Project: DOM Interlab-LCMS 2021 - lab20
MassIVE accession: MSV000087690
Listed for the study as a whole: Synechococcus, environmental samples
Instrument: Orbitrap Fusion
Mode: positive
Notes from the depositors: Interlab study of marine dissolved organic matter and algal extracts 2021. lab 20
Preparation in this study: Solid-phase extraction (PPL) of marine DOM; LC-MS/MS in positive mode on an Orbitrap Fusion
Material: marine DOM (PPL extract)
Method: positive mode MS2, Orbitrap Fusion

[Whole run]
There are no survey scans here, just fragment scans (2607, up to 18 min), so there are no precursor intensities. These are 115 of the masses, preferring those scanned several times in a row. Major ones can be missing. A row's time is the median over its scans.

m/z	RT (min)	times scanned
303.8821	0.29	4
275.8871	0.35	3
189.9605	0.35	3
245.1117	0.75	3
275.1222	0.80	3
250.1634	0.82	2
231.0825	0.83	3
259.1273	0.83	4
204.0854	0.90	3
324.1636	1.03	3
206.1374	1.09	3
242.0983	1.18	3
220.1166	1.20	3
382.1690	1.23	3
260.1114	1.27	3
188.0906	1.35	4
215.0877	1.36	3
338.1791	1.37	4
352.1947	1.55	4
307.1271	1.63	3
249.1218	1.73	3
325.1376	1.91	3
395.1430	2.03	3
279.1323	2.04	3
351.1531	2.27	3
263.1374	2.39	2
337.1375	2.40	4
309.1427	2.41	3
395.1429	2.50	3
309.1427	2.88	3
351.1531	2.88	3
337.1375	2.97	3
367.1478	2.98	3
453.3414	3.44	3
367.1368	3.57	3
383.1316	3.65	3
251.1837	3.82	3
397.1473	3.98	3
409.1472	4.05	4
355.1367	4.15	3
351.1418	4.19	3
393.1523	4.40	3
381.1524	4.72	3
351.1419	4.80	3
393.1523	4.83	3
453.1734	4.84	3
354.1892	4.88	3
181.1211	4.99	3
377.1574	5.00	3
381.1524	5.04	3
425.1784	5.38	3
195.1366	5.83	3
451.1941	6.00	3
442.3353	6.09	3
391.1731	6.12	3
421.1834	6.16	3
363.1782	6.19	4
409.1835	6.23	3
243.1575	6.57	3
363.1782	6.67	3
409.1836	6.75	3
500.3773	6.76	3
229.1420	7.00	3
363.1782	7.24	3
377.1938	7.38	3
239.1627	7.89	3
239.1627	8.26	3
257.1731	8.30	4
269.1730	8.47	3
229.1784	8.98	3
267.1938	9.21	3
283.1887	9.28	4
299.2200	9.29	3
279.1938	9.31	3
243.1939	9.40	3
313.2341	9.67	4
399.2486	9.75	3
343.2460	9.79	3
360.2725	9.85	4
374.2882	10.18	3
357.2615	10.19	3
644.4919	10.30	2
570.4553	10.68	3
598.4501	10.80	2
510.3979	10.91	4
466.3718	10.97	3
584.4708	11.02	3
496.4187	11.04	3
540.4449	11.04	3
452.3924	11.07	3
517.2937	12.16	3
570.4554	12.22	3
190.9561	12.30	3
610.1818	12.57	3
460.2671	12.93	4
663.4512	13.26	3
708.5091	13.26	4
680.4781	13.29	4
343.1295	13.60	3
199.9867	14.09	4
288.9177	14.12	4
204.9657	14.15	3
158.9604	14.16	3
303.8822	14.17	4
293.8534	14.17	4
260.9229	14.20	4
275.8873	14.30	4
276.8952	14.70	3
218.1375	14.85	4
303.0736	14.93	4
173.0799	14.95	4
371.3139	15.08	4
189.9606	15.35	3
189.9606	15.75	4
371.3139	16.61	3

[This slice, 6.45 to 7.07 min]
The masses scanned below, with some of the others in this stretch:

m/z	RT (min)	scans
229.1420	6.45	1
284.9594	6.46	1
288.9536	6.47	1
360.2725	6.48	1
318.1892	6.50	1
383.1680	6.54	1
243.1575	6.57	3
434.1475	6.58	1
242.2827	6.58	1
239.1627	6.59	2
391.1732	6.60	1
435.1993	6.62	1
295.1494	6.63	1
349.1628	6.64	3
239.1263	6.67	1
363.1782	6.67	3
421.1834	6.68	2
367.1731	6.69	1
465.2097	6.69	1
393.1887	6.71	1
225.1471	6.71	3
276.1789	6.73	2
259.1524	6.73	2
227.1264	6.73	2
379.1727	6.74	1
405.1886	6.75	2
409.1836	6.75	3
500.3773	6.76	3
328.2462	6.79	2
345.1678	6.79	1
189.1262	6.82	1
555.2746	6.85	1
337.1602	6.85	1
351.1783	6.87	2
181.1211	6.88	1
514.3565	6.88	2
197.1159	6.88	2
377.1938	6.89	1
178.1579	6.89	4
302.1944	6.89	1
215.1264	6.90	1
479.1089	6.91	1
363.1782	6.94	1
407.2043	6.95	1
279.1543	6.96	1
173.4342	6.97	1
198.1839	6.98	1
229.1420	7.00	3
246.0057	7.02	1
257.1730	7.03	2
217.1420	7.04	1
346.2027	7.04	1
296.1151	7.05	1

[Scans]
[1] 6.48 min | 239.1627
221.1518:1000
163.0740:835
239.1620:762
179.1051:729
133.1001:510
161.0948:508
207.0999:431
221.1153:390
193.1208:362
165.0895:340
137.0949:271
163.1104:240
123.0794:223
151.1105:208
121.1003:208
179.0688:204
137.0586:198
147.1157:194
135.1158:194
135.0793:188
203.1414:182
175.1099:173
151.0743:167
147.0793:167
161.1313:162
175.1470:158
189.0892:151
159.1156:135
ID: Composition C14H23O3+; not identified further. (p = 1.00).
Peak formulas, by exact mass: 239.1620 precursor; 221.1518 C14H21O2+ (H2O lost); 203.1414 C14H19O+ (2 H2O lost); 193.1208 C12H17O2+ (C2H6O lost); 179.1051 C11H15O2+ (C3H8O lost); 175.1470 C13H19+ (CH2O2 + H2O lost); 175.1099 C12H15O+; 165.0895 C10H13O2+ (C4H10O lost); 163.1104 C11H15O+ (C3H8O2 lost); 161.1313 C12H17+ (C2H6O3 lost); 161.0948 C11H13O+; 159.1156 C12H15+; 151.1105 C10H15O+ (C4H8O2 lost); 151.0743 C9H11O2+ (C5H12O lost); 147.1157 C11H15+ (C3H8O3 lost); 137.0949 C9H13O+; 137.0586 C8H9O2+; 135.1158 C10H15+; 135.0793 C9H11O+; 133.1001 C10H13+; 123.0794 C8H11O+; 121.1003 C9H13+

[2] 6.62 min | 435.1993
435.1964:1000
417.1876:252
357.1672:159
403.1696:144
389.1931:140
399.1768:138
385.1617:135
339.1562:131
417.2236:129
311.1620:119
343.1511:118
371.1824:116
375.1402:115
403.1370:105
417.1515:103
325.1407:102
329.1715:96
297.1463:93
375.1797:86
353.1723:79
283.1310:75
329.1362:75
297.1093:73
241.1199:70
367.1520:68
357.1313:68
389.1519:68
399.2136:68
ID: Likely formula C23H30O8 ([M+H]+, ion C23H31O8+). (p = 0.87).
Peak formulas, by exact mass: 435.1964 precursor; 417.1876 C23H29O7+ (H2O lost); 399.1768 C23H27O6+ (2 H2O lost); 389.1931 C22H29O6+ (CH2O2 lost); 385.1617 C22H25O6+; 375.1402 C20H23O7+ (C3H8O lost); 371.1824 C22H27O5+ (CH2O2 + H2O lost); 367.1520 C22H23O5+; 357.1672 C21H25O5+ (C2H6O3 lost); 357.1313 C20H21O6+; 353.1723 C22H25O4+; 343.1511 C20H23O5+ (C3H8O3 lost); 339.1562 C21H23O4+; 329.1715 C20H25O4+; 329.1362 C19H21O5+; 325.1407 C20H21O4+; 311.1620 C20H23O3+; 297.1463 C19H21O3+; 283.1310 C18H19O3+; 241.1199 C16H17O2+

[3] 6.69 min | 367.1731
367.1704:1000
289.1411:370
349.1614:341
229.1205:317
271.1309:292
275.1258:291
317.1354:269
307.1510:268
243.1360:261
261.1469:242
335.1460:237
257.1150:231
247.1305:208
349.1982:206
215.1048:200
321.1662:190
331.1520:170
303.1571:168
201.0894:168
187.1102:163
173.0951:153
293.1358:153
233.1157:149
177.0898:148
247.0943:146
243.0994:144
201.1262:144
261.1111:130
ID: Likely formula C19H26O7 ([M+H]+, ion C19H27O7+). (p = 0.93).
Peak formulas, by exact mass: 367.1704 precursor; 349.1614 C19H25O6+ (H2O lost); 335.1460 C18H23O6+ (CH4O lost); 331.1520 C19H23O5+ (2 H2O lost); 321.1662 C18H25O5+ (CH2O2 lost); 317.1354 C18H21O5+; 307.1510 C17H23O5+ (C2H4O2 lost); 303.1571 C18H23O4+ (CH2O2 + H2O lost); 293.1358 C16H21O5+ (C3H6O2 lost); 289.1411 C17H21O4+ (C2H6O3 lost); 275.1258 C16H19O4+ (C3H8O3 lost); 271.1309 C17H19O3+; 261.1469 C16H21O3+; 261.1111 C15H17O4+; 257.1150 C16H17O3+; 247.1305 C15H19O3+; 247.0943 C14H15O4+; 243.1360 C16H19O2+; 233.1157 C14H17O3+; 229.1205 C15H17O2+; 215.1048 C14H15O2+; 201.1262 C14H17O+; 201.0894 C13H13O2+; 187.1102 C13H15O+; 177.0898 C11H13O2+; 173.0951 C12H13O+

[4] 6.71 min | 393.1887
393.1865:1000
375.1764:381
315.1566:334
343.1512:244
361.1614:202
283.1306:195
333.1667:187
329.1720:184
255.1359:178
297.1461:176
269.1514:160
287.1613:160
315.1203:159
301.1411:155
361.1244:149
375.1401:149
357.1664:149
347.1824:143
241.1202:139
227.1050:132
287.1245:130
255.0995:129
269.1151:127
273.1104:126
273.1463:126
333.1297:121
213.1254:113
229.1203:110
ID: Likely formula C21H28O7 ([M+H]+, ion C21H29O7+). (p = 0.77).
Peak formulas, by exact mass: 393.1865 precursor; 375.1764 C21H27O6+ (H2O lost); 361.1614 C20H25O6+ (CH4O lost); 357.1664 C21H25O5+ (2 H2O lost); 347.1824 C20H27O5+ (CH2O2 lost); 343.1512 C20H23O5+; 333.1667 C19H25O5+ (C2H4O2 lost); 333.1297 C18H21O6+ (C3H8O lost); 329.1720 C20H25O4+ (CH2O2 + H2O lost); 315.1566 C19H23O4+ (C2H6O3 lost); 315.1203 C18H19O5+; 301.1411 C18H21O4+ (C3H8O3 lost); 297.1461 C19H21O3+; 287.1613 C18H23O3+; 283.1306 C18H19O3+; 273.1463 C17H21O3+; 273.1104 C16H17O4+; 269.1514 C18H21O2+; 255.1359 C17H19O2+; 241.1202 C16H17O2+; 229.1203 C15H17O2+; 227.1050 C15H15O2+; 213.1254 C15H17O+

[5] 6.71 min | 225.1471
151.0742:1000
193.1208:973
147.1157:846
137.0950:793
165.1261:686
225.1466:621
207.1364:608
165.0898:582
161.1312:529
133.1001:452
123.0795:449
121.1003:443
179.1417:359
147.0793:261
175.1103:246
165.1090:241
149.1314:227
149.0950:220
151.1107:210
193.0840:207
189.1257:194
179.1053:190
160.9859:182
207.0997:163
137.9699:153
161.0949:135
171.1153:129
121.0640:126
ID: Composition C13H21O3+; not identified further. (p = 1.00).
Peak formulas, by exact mass: 225.1466 precursor; 207.1364 C13H19O2+ (H2O lost); 193.1208 C12H17O2+ (CH4O lost); 189.1257 C13H17O+ (2 H2O lost); 179.1417 C12H19O+ (CH2O2 lost); 179.1053 C11H15O2+ (C2H6O lost); 175.1103 C12H15O+; 171.1153 C13H15+ (3 H2O lost); 165.1261 C11H17O+ (C2H4O2 lost); 165.0898 C10H13O2+ (C3H8O lost); 161.1312 C12H17+ (CH2O2 + H2O lost); 161.0949 C11H13O+; 151.1107 C10H15O+ (C3H6O2 lost); 151.0742 C9H11O2+ (C4H10O lost); 149.1314 C11H17+ (C2H4O3 lost); 149.0950 C10H13O+ (C3H8O2 lost); 147.1157 C11H15+ (C2H6O3 lost); 147.0793 C10H11O+; 137.0950 C9H13O+ (C4H8O2 lost); 133.1001 C10H13+ (C3H8O3 lost); 123.0795 C8H11O+; 121.1003 C9H13+; 121.0640 C8H9O+

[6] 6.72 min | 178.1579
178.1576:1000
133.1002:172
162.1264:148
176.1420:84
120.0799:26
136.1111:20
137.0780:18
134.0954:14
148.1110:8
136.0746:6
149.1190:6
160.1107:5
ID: Likely formula C12H19N ([M+H]+, ion C12H20N+). (p = 0.98). Class: Benzene and substituted derivatives.
Structure candidates for C12H19N [M+H]+, most likely first: 2,6-Diisopropylaniline, CC(C)c1cccc(C(C)C)c1N, p=0.31; not listed, p=0.69
Peak formulas, by exact mass: 178.1576 precursor; 162.1264 C11H16N+ (CH4 lost); 148.1110 C10H14N+ (C2H6 lost); 136.1111 C9H14N+ (C3H6 lost); 134.0954 C9H12N+ (C3H8 lost); 133.1002 C10H13+ (C2H7N lost); 120.0799 C8H10N+ (C4H10 lost)

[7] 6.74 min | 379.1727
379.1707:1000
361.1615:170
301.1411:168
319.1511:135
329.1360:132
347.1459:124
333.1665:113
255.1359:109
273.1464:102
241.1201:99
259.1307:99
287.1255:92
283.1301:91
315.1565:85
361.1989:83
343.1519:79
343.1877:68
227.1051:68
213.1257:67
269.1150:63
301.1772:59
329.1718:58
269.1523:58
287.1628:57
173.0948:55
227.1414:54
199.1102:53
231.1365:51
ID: Likely formula C20H26O7 ([M+H]+, ion C20H27O7+). (p = 0.86).
Peak formulas, by exact mass: 379.1707 precursor; 361.1615 C20H25O6+ (H2O lost); 347.1459 C19H23O6+ (CH4O lost); 343.1519 C20H23O5+ (2 H2O lost); 333.1665 C19H25O5+ (CH2O2 lost); 329.1360 C19H21O5+; 319.1511 C18H23O5+ (C2H4O2 lost); 315.1565 C19H23O4+ (CH2O2 + H2O lost); 301.1772 C19H25O3+ (CH2O4 lost); 301.1411 C18H21O4+ (C2H6O3 lost); 287.1628 C18H23O3+ (C2H4O4 lost); 287.1255 C17H19O4+ (C3H8O3 lost); 283.1301 C18H19O3+; 273.1464 C17H21O3+; 269.1523 C18H21O2+; 269.1150 C17H17O3+; 259.1307 C16H19O3+; 255.1359 C17H19O2+; 241.1201 C16H17O2+; 231.1365 C15H19O2+; 227.1414 C16H19O+; 227.1051 C15H15O2+; 213.1257 C15H17O+; 199.1102 C14H15O+; 173.0948 C12H13O+

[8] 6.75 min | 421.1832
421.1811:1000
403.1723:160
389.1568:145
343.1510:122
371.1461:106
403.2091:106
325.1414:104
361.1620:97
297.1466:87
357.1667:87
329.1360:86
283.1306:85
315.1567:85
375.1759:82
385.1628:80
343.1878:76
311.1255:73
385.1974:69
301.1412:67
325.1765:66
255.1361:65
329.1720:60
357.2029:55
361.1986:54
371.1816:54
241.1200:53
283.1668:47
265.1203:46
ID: Likely formula C22H28O8 ([M+H]+, ion C22H29O8+). (p = 0.83).
Peak formulas, by exact mass: 421.1811 precursor; 403.1723 C22H27O7+ (H2O lost); 389.1568 C21H25O7+ (CH4O lost); 385.1628 C22H25O6+ (2 H2O lost); 371.1461 C21H23O6+; 361.1620 C20H25O6+ (C2H4O2 lost); 357.1667 C21H25O5+ (CH2O2 + H2O lost); 343.1878 C21H27O4+ (CH2O4 lost); 343.1510 C20H23O5+ (C2H6O3 lost); 329.1720 C20H25O4+ (C2H4O4 lost); 329.1360 C19H21O5+ (C3H8O3 lost); 325.1765 C21H25O3+ (CH4O5 lost); 325.1414 C20H21O4+; 315.1567 C19H23O4+; 311.1255 C19H19O4+; 301.1412 C18H21O4+; 297.1466 C19H21O3+; 283.1668 C19H23O2+; 283.1306 C18H19O3+; 255.1361 C17H19O2+; 241.1200 C16H17O2+

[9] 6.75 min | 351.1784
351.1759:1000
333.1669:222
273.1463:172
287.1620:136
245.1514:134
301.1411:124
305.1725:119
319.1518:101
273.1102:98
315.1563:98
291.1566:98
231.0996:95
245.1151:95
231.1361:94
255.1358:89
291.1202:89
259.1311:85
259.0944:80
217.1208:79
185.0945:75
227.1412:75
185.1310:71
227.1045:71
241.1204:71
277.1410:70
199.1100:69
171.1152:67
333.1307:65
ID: Likely formula C19H26O6 ([M+H]+, ion C19H27O6+). (p = 0.88).
Peak formulas, by exact mass: 351.1759 precursor; 333.1669 C19H25O5+ (H2O lost); 319.1518 C18H23O5+ (CH4O lost); 315.1563 C19H23O4+ (2 H2O lost); 305.1725 C18H25O4+ (CH2O2 lost); 301.1411 C18H21O4+; 291.1566 C17H23O4+ (C2H4O2 lost); 291.1202 C16H19O5+ (C3H8O lost); 287.1620 C18H23O3+ (CH2O2 + H2O lost); 277.1410 C16H21O4+ (C3H6O2 lost); 273.1463 C17H21O3+ (C2H6O3 lost); 273.1102 C16H17O4+; 259.1311 C16H19O3+ (C3H8O3 lost); 255.1358 C17H19O2+; 245.1514 C16H21O2+; 245.1151 C15H17O3+; 241.1204 C16H17O2+; 231.1361 C15H19O2+; 231.0996 C14H15O3+; 227.1412 C16H19O+; 217.1208 C14H17O2+; 199.1100 C14H15O+; 185.1310 C14H17+; 185.0945 C13H13O+; 171.1152 C13H15+

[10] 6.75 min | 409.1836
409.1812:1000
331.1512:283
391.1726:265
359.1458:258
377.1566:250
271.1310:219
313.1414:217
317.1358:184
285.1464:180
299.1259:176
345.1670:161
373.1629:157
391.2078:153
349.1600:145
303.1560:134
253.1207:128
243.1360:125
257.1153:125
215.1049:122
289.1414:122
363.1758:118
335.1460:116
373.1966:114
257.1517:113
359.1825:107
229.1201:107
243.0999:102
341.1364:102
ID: Likely formula C21H28O8 ([M+H]+, ion C21H29O8+). (p = 0.93).
Peak formulas, by exact mass: 409.1812 precursor; 391.1726 C21H27O7+ (H2O lost); 377.1566 C20H25O7+ (CH4O lost); 359.1458 C20H23O6+; 345.1670 C20H25O5+ (CH2O2 + H2O lost); 341.1364 C20H21O5+; 335.1460 C18H23O6+ (C3H6O2 lost); 331.1512 C19H23O5+ (C2H6O3 lost); 317.1358 C18H21O5+ (C3H8O3 lost); 313.1414 C19H21O4+; 303.1560 C18H23O4+; 299.1259 C18H19O4+; 289.1414 C17H21O4+; 285.1464 C18H21O3+; 271.1310 C17H19O3+; 257.1517 C17H21O2+; 257.1153 C16H17O3+; 243.1360 C16H19O2+; 243.0999 C15H15O3+; 229.1201 C15H17O2+; 215.1049 C14H15O2+

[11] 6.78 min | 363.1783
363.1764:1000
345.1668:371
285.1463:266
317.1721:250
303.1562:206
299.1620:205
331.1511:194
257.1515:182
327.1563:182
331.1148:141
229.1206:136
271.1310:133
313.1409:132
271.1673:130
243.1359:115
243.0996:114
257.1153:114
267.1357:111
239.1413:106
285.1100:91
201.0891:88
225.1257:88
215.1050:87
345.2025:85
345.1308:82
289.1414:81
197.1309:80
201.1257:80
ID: Composition C20H27O6+; not identified further. (p = 1.00).
Peak formulas, by exact mass: 363.1764 precursor; 345.1668 C20H25O5+ (H2O lost); 331.1511 C19H23O5+ (CH4O lost); 327.1563 C20H23O4+ (2 H2O lost); 317.1721 C19H25O4+ (CH2O2 lost); 313.1409 C19H21O4+; 303.1562 C18H23O4+ (C2H4O2 lost); 299.1620 C19H23O3+ (CH2O2 + H2O lost); 289.1414 C17H21O4+ (C3H6O2 lost); 285.1463 C18H21O3+ (C2H6O3 lost); 285.1100 C17H17O4+; 271.1673 C18H23O2+ (C2H4O4 lost); 271.1310 C17H19O3+ (C3H8O3 lost); 267.1357 C18H19O2+; 257.1515 C17H21O2+; 257.1153 C16H17O3+; 243.1359 C16H19O2+; 243.0996 C15H15O3+; 239.1413 C17H19O+; 229.1206 C15H17O2+; 225.1257 C16H17O+; 215.1050 C14H15O2+; 201.1257 C14H17O+; 201.0891 C13H13O2+; 197.1309 C15H17+

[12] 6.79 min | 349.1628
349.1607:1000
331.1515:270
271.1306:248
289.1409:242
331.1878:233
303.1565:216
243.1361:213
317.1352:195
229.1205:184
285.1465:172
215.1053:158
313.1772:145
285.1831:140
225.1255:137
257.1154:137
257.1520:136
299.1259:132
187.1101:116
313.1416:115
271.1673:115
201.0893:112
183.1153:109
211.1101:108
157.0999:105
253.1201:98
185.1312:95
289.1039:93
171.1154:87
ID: Composition C19H25O6+; not identified further. (p = 1.00).
Peak formulas, by exact mass: 349.1607 precursor; 331.1515 C19H23O5+ (H2O lost); 317.1352 C18H21O5+ (CH4O lost); 313.1416 C19H21O4+ (2 H2O lost); 303.1565 C18H23O4+ (CH2O2 lost); 299.1259 C18H19O4+; 289.1409 C17H21O4+ (C2H4O2 lost); 289.1039 C16H17O5+ (C3H8O lost); 285.1465 C18H21O3+ (CH2O2 + H2O lost); 271.1673 C18H23O2+ (CH2O4 lost); 271.1306 C17H19O3+ (C2H6O3 lost); 257.1520 C17H21O2+ (C2H4O4 lost); 257.1154 C16H17O3+ (C3H8O3 lost); 253.1201 C17H17O2+; 243.1361 C16H19O2+; 229.1205 C15H17O2+; 225.1255 C16H17O+; 215.1053 C14H15O2+; 211.1101 C15H15O+; 201.0893 C13H13O2+; 187.1101 C13H15O+; 185.1312 C14H17+; 183.1153 C14H15+; 171.1154 C13H15+; 157.0999 C12H13+

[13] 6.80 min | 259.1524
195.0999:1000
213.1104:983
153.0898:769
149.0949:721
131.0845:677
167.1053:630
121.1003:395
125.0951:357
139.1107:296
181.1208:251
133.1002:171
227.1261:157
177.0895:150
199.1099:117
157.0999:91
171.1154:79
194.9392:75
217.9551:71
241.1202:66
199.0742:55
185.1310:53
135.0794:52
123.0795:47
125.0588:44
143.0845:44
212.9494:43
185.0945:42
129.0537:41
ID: Likely formula C13H22O5 ([M+H]+, ion C13H23O5+). (p = 0.97).
Peak formulas, by exact mass: 227.1261 C12H19O4+ (CH4O lost); 213.1104 C11H17O4+ (C2H6O lost); 195.0999 C11H15O3+; 181.1208 C11H17O2+ (C2H6O3 lost); 177.0895 C11H13O2+; 167.1053 C10H15O2+ (C3H8O3 lost); 157.0999 C12H13+; 153.0898 C9H13O2+; 149.0949 C10H13O+; 143.0845 C11H11+; 139.1107 C9H15O+; 135.0794 C9H11O+; 133.1002 C10H13+; 131.0845 C10H11+; 129.0537 C6H9O3+; 125.0951 C8H13O+; 125.0588 C7H9O2+; 123.0795 C8H11O+; 121.1003 C9H13+

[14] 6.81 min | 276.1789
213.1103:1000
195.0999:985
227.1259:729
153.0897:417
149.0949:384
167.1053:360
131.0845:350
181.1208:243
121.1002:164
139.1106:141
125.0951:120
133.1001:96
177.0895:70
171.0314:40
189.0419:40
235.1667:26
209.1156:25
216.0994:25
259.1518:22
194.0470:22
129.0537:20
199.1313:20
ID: Appears at about the same time as scan 13, and the two masses fit one molecule, C13H22O5, as [M+H]+ there and [M+NH4]+ here. That would make the ion C13H26NO5+.
Structure candidates for C13H22O5 [M+NH4]+, most likely first: dimethyl 4-oxoundecanedioate, COC(=O)CCCCCCC(=O)CCC(=O)OC, p=0.43; dimethyl 6-oxoundecanedioate, COC(=O)CCCCC(=O)CCCCC(=O)OC, p=0.09; dimethyl 5-oxoundecanedioate, COC(=O)CCCCCC(=O)CCCC(=O)OC, p=0.06; dimethyl 2-(4-oxobutyl)heptanedioate, COC(=O)CCCCC(CCCC=O)C(=O)OC, p=0.06; not listed, p=0.36
Peak formulas, by exact mass: 227.1259 C12H19O4+; 213.1103 C11H17O4+; 195.0999 C11H15O3+; 181.1208 C11H17O2+; 177.0895 C11H13O2+; 167.1053 C10H15O2+; 149.0949 C10H13O+; 139.1106 C9H15O+; 133.1001 C10H13+; 131.0845 C10H11+; 125.0951 C8H13O+; 121.1002 C9H13+

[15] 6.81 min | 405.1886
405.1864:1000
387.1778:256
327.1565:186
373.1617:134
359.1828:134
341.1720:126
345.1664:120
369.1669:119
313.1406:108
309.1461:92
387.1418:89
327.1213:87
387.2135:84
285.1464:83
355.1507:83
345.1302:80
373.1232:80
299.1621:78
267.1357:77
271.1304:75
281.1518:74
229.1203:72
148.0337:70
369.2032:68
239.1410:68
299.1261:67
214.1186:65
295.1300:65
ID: Likely formula C22H28O7 ([M+H]+, ion C22H29O7+). (p = 0.92). Class: Prenol lipids.
Peak formulas, by exact mass: 405.1864 precursor; 387.1778 C22H27O6+ (H2O lost); 373.1617 C21H25O6+ (CH4O lost); 369.1669 C22H25O5+ (2 H2O lost); 359.1828 C21H27O5+ (CH2O2 lost); 355.1507 C21H23O5+; 345.1664 C20H25O5+ (C2H4O2 lost); 345.1302 C19H21O6+ (C3H8O lost); 341.1720 C21H25O4+ (CH2O2 + H2O lost); 327.1565 C20H23O4+ (C2H6O3 lost); 313.1406 C19H21O4+ (C3H8O3 lost); 309.1461 C20H21O3+; 299.1621 C19H23O3+; 299.1261 C18H19O4+; 295.1300 C19H19O3+; 285.1464 C18H21O3+; 281.1518 C19H21O2+; 271.1304 C17H19O3+; 267.1357 C18H19O2+; 239.1410 C17H19O+; 229.1203 C15H17O2+

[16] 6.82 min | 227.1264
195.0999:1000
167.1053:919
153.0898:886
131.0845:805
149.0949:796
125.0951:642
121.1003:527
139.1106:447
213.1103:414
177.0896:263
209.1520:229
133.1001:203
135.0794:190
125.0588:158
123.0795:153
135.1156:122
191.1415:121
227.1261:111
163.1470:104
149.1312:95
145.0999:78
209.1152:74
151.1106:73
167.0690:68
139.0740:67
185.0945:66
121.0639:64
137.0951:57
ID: Composition C12H19O4+; not identified further. (p = 1.00).
Peak formulas, by exact mass: 227.1261 precursor; 213.1103 C11H17O4+ (CH2 lost); 209.1152 C12H17O3+ (H2O lost); 195.0999 C11H15O3+ (CH4O lost); 177.0896 C11H13O2+; 167.1053 C10H15O2+ (C2H4O2 lost); 167.0690 C9H11O3+ (C3H8O lost); 153.0898 C9H13O2+ (C3H6O2 lost); 151.1106 C10H15O+ (C2H4O3 lost); 149.1312 C11H17+ (CH2O4 lost); 149.0949 C10H13O+ (C2H6O3 lost); 145.0999 C11H13+; 139.1106 C9H15O+ (C3H4O3 lost); 139.0740 C8H11O2+ (C4H8O2 lost); 137.0951 C9H13O+ (C3H6O3 lost); 135.1156 C10H15+ (C2H4O4 lost); 135.0794 C9H11O+ (C3H8O3 lost); 133.1001 C10H13+ (C2H6O4 lost); 131.0845 C10H11+; 125.0951 C8H13O+; 125.0588 C7H9O2+; 123.0795 C8H11O+; 121.1003 C9H13+; 121.0639 C8H9O+

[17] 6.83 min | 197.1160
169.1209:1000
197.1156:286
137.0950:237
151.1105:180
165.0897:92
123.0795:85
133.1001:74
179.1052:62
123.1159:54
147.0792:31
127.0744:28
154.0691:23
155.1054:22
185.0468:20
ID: Composition C11H17O3+; not identified further. (p = 0.99).
Peak formulas, by exact mass: 197.1156 precursor; 179.1052 C11H15O2+ (H2O lost); 169.1209 C10H17O2+ (CO lost); 165.0897 C10H13O2+ (CH4O lost); 151.1105 C10H15O+ (CH2O2 lost); 137.0950 C9H13O+ (C2H4O2 lost); 133.1001 C10H13+ (CH2O2 + H2O lost); 123.1159 C9H15+ (C2H2O3 lost); 123.0795 C8H11O+ (C3H6O2 lost)

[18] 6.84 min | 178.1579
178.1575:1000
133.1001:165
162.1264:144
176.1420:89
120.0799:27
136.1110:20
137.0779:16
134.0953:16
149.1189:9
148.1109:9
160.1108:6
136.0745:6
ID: Likely formula C12H19N ([M+H]+, ion C12H20N+). (p = 0.98). Class: Benzene and substituted derivatives.
Structure candidates for C12H19N [M+H]+, most likely first: 2,6-Diisopropylaniline, CC(C)c1cccc(C(C)C)c1N, p=0.31; not listed, p=0.69
Peak formulas, by exact mass: 178.1575 precursor; 162.1264 C11H16N+ (CH4 lost); 148.1109 C10H14N+ (C2H6 lost); 136.1110 C9H14N+ (C3H6 lost); 134.0953 C9H12N+ (C3H8 lost); 133.1001 C10H13+ (C2H7N lost); 120.0799 C8H10N+ (C4H10 lost)

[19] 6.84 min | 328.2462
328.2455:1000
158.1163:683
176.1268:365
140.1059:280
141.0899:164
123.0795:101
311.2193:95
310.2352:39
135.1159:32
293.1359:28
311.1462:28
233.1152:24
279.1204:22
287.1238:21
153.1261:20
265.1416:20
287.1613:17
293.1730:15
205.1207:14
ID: [M+H]+ of C18H33NO4; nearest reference CC(C)CC1NC(=O)CCCCCCCC(C)OC(=O)CC1O, or a close isomer.
Peak formulas, by exact mass: 328.2455 precursor; 310.2352 C18H32NO3+ (H2O lost); 176.1268 C8H18NO3+; 158.1163 C8H16NO2+; 140.1059 C8H14NO+; 135.1159 C10H15+; 123.0795 C8H11O+

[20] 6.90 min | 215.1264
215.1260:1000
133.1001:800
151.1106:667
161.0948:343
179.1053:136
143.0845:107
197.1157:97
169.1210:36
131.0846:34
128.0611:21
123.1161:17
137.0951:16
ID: Composition C11H19O4+; not identified further. (p = 1.00).
Peak formulas, by exact mass: 215.1260 precursor; 197.1157 C11H17O3+ (H2O lost); 179.1053 C11H15O2+ (2 H2O lost); 169.1210 C10H17O2+ (CH2O2 lost); 161.0948 C11H13O+ (3 H2O lost); 151.1106 C10H15O+ (CH2O2 + H2O lost); 143.0845 C11H11+; 133.1001 C10H13+; 131.0846 C10H11+

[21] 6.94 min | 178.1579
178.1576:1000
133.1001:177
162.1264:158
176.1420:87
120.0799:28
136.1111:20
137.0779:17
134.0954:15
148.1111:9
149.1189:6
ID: Likely formula C12H19N ([M+H]+, ion C12H20N+). (p = 0.98). Class: Benzene and substituted derivatives.
Structure candidates for C12H19N [M+H]+, most likely first: 2,6-Diisopropylaniline, CC(C)c1cccc(C(C)C)c1N, p=0.31; not listed, p=0.69
Peak formulas, by exact mass: 178.1576 precursor; 162.1264 C11H16N+ (CH4 lost); 148.1111 C10H14N+ (C2H6 lost); 136.1111 C9H14N+ (C3H6 lost); 134.0954 C9H12N+ (C3H8 lost); 133.1001 C10H13+ (C2H7N lost); 120.0799 C8H10N+ (C4H10 lost)

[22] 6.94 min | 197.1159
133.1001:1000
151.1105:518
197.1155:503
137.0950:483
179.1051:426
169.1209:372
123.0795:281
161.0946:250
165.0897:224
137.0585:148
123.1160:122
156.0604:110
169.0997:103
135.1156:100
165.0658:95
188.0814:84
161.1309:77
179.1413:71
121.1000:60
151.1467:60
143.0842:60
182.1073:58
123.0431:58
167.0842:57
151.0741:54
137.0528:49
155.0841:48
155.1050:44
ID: Composition C11H17O3+; not identified further. (p = 1.00).
Structure candidates for C11H16O3 [M+H]+, most likely first: Loliolide, CC1(C)CC(O)CC2(C)OC(=O)C=C12, p=0.08; 3-hept-6-enyloxolane-2,5-dione, C=CCCCCCC1CC(=O)OC1=O, p=0.05; 2-Hexyl-3-methylmaleic Anhydride, CCCCCCC1=C(C)C(=O)OC1=O, p=0.04; not listed, p=0.83
Peak formulas, by exact mass: 197.1155 precursor; 179.1051 C11H15O2+ (H2O lost); 169.1209 C10H17O2+ (CO lost); 165.0897 C10H13O2+ (CH4O lost); 161.0946 C11H13O+ (2 H2O lost); 155.1050 C9H15O2+ (C2H2O lost); 151.1105 C10H15O+ (CH2O2 lost); 151.0741 C9H11O2+ (C2H6O lost); 143.0842 C11H11+ (3 H2O lost); 137.0950 C9H13O+ (C2H4O2 lost); 137.0585 C8H9O2+ (C3H8O lost); 135.1156 C10H15+ (CH2O3 lost); 133.1001 C10H13+ (CH2O2 + H2O lost); 123.1160 C9H15+ (C2H2O3 lost); 123.0795 C8H11O+ (C3H6O2 lost); 123.0431 C7H7O2+ (C4H10O lost); 121.1000 C9H13+ (C2H4O3 lost)

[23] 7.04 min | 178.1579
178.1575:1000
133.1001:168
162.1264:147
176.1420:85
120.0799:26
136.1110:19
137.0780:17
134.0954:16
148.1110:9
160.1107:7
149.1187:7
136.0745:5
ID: Likely formula C12H19N ([M+H]+, ion C12H20N+). (p = 0.98). Class: Benzene and substituted derivatives.
Structure candidates for C12H19N [M+H]+, most likely first: 2,6-Diisopropylaniline, CC(C)c1cccc(C(C)C)c1N, p=0.31; not listed, p=0.69
Peak formulas, by exact mass: 178.1575 precursor; 162.1264 C11H16N+ (CH4 lost); 148.1110 C10H14N+ (C2H6 lost); 136.1110 C9H14N+ (C3H6 lost); 134.0954 C9H12N+ (C3H8 lost); 133.1001 C10H13+ (C2H7N lost); 120.0799 C8H10N+ (C4H10 lost)

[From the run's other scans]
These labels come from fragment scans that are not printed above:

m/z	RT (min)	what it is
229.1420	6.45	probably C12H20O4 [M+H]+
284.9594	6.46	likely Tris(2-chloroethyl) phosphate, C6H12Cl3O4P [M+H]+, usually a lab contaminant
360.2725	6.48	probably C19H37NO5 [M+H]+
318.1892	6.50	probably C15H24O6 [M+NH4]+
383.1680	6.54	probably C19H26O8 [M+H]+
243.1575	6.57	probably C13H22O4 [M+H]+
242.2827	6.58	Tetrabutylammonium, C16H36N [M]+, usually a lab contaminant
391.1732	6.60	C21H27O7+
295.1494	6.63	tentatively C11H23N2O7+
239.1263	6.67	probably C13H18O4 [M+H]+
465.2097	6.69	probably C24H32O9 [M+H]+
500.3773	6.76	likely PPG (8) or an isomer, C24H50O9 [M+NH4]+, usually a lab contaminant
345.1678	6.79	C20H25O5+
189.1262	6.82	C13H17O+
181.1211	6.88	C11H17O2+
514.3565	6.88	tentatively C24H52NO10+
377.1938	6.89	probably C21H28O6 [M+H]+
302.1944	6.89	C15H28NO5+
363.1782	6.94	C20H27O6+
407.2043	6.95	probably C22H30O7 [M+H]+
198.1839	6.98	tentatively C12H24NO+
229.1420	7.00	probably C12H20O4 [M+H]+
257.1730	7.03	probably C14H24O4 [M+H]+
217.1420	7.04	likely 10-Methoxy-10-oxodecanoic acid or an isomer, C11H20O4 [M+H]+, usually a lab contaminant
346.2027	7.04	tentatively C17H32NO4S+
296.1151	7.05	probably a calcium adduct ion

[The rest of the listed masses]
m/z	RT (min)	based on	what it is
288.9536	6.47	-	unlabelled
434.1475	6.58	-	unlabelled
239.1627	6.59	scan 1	C14H23O3+
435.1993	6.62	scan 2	probably C23H30O8 [M+H]+
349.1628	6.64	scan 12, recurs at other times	C19H25O6+ (perhaps background, or a peak's tail)
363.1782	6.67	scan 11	C20H27O6+
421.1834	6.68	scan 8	probably C22H28O8 [M+H]+
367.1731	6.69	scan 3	probably C19H26O7 [M+H]+
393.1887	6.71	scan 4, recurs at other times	probably C21H28O7 [M+H]+ (perhaps background, or a peak's tail)
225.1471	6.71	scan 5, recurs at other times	C13H21O3+ (perhaps background, or a peak's tail)
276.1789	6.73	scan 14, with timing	probably [M+NH4]+ of the molecule that gives 259.1524 (C13H22O5)
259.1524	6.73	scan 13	probably C13H22O5 [M+H]+
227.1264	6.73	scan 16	C12H19O4+
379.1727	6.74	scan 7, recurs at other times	probably C20H26O7 [M+H]+ (perhaps background, or a peak's tail)
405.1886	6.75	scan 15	probably C22H28O7 [M+H]+
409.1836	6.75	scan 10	probably C21H28O8 [M+H]+
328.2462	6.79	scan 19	tentatively CC(C)CC1NC(=O)CCCCCCCC(C)OC(=O)CC1O or an isomer, C18H33NO4 [M+H]+
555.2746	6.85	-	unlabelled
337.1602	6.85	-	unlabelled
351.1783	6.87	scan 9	probably C19H26O6 [M+H]+
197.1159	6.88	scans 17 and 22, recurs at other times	C11H17O3+ (perhaps background, or a peak's tail)
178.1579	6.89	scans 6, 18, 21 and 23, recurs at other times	probably C12H19N [M+H]+ (perhaps background, or a peak's tail)
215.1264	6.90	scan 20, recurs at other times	C11H19O4+ (perhaps background, or a peak's tail)
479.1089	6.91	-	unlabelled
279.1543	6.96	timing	probably [M+Na]+ of the molecule that gives 257.1730 (C14H24O4)
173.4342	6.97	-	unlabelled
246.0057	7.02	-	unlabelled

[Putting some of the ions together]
- At 6.73 min, 2 masses probably come from one molecule, C13H22O5: 259.1524 [M+H]+ and 276.1789 [M+NH4]+.
- At 7.03 min, 2 masses probably come from one molecule, C14H24O4: 257.1730 [M+H]+ and 279.1543 [M+Na]+.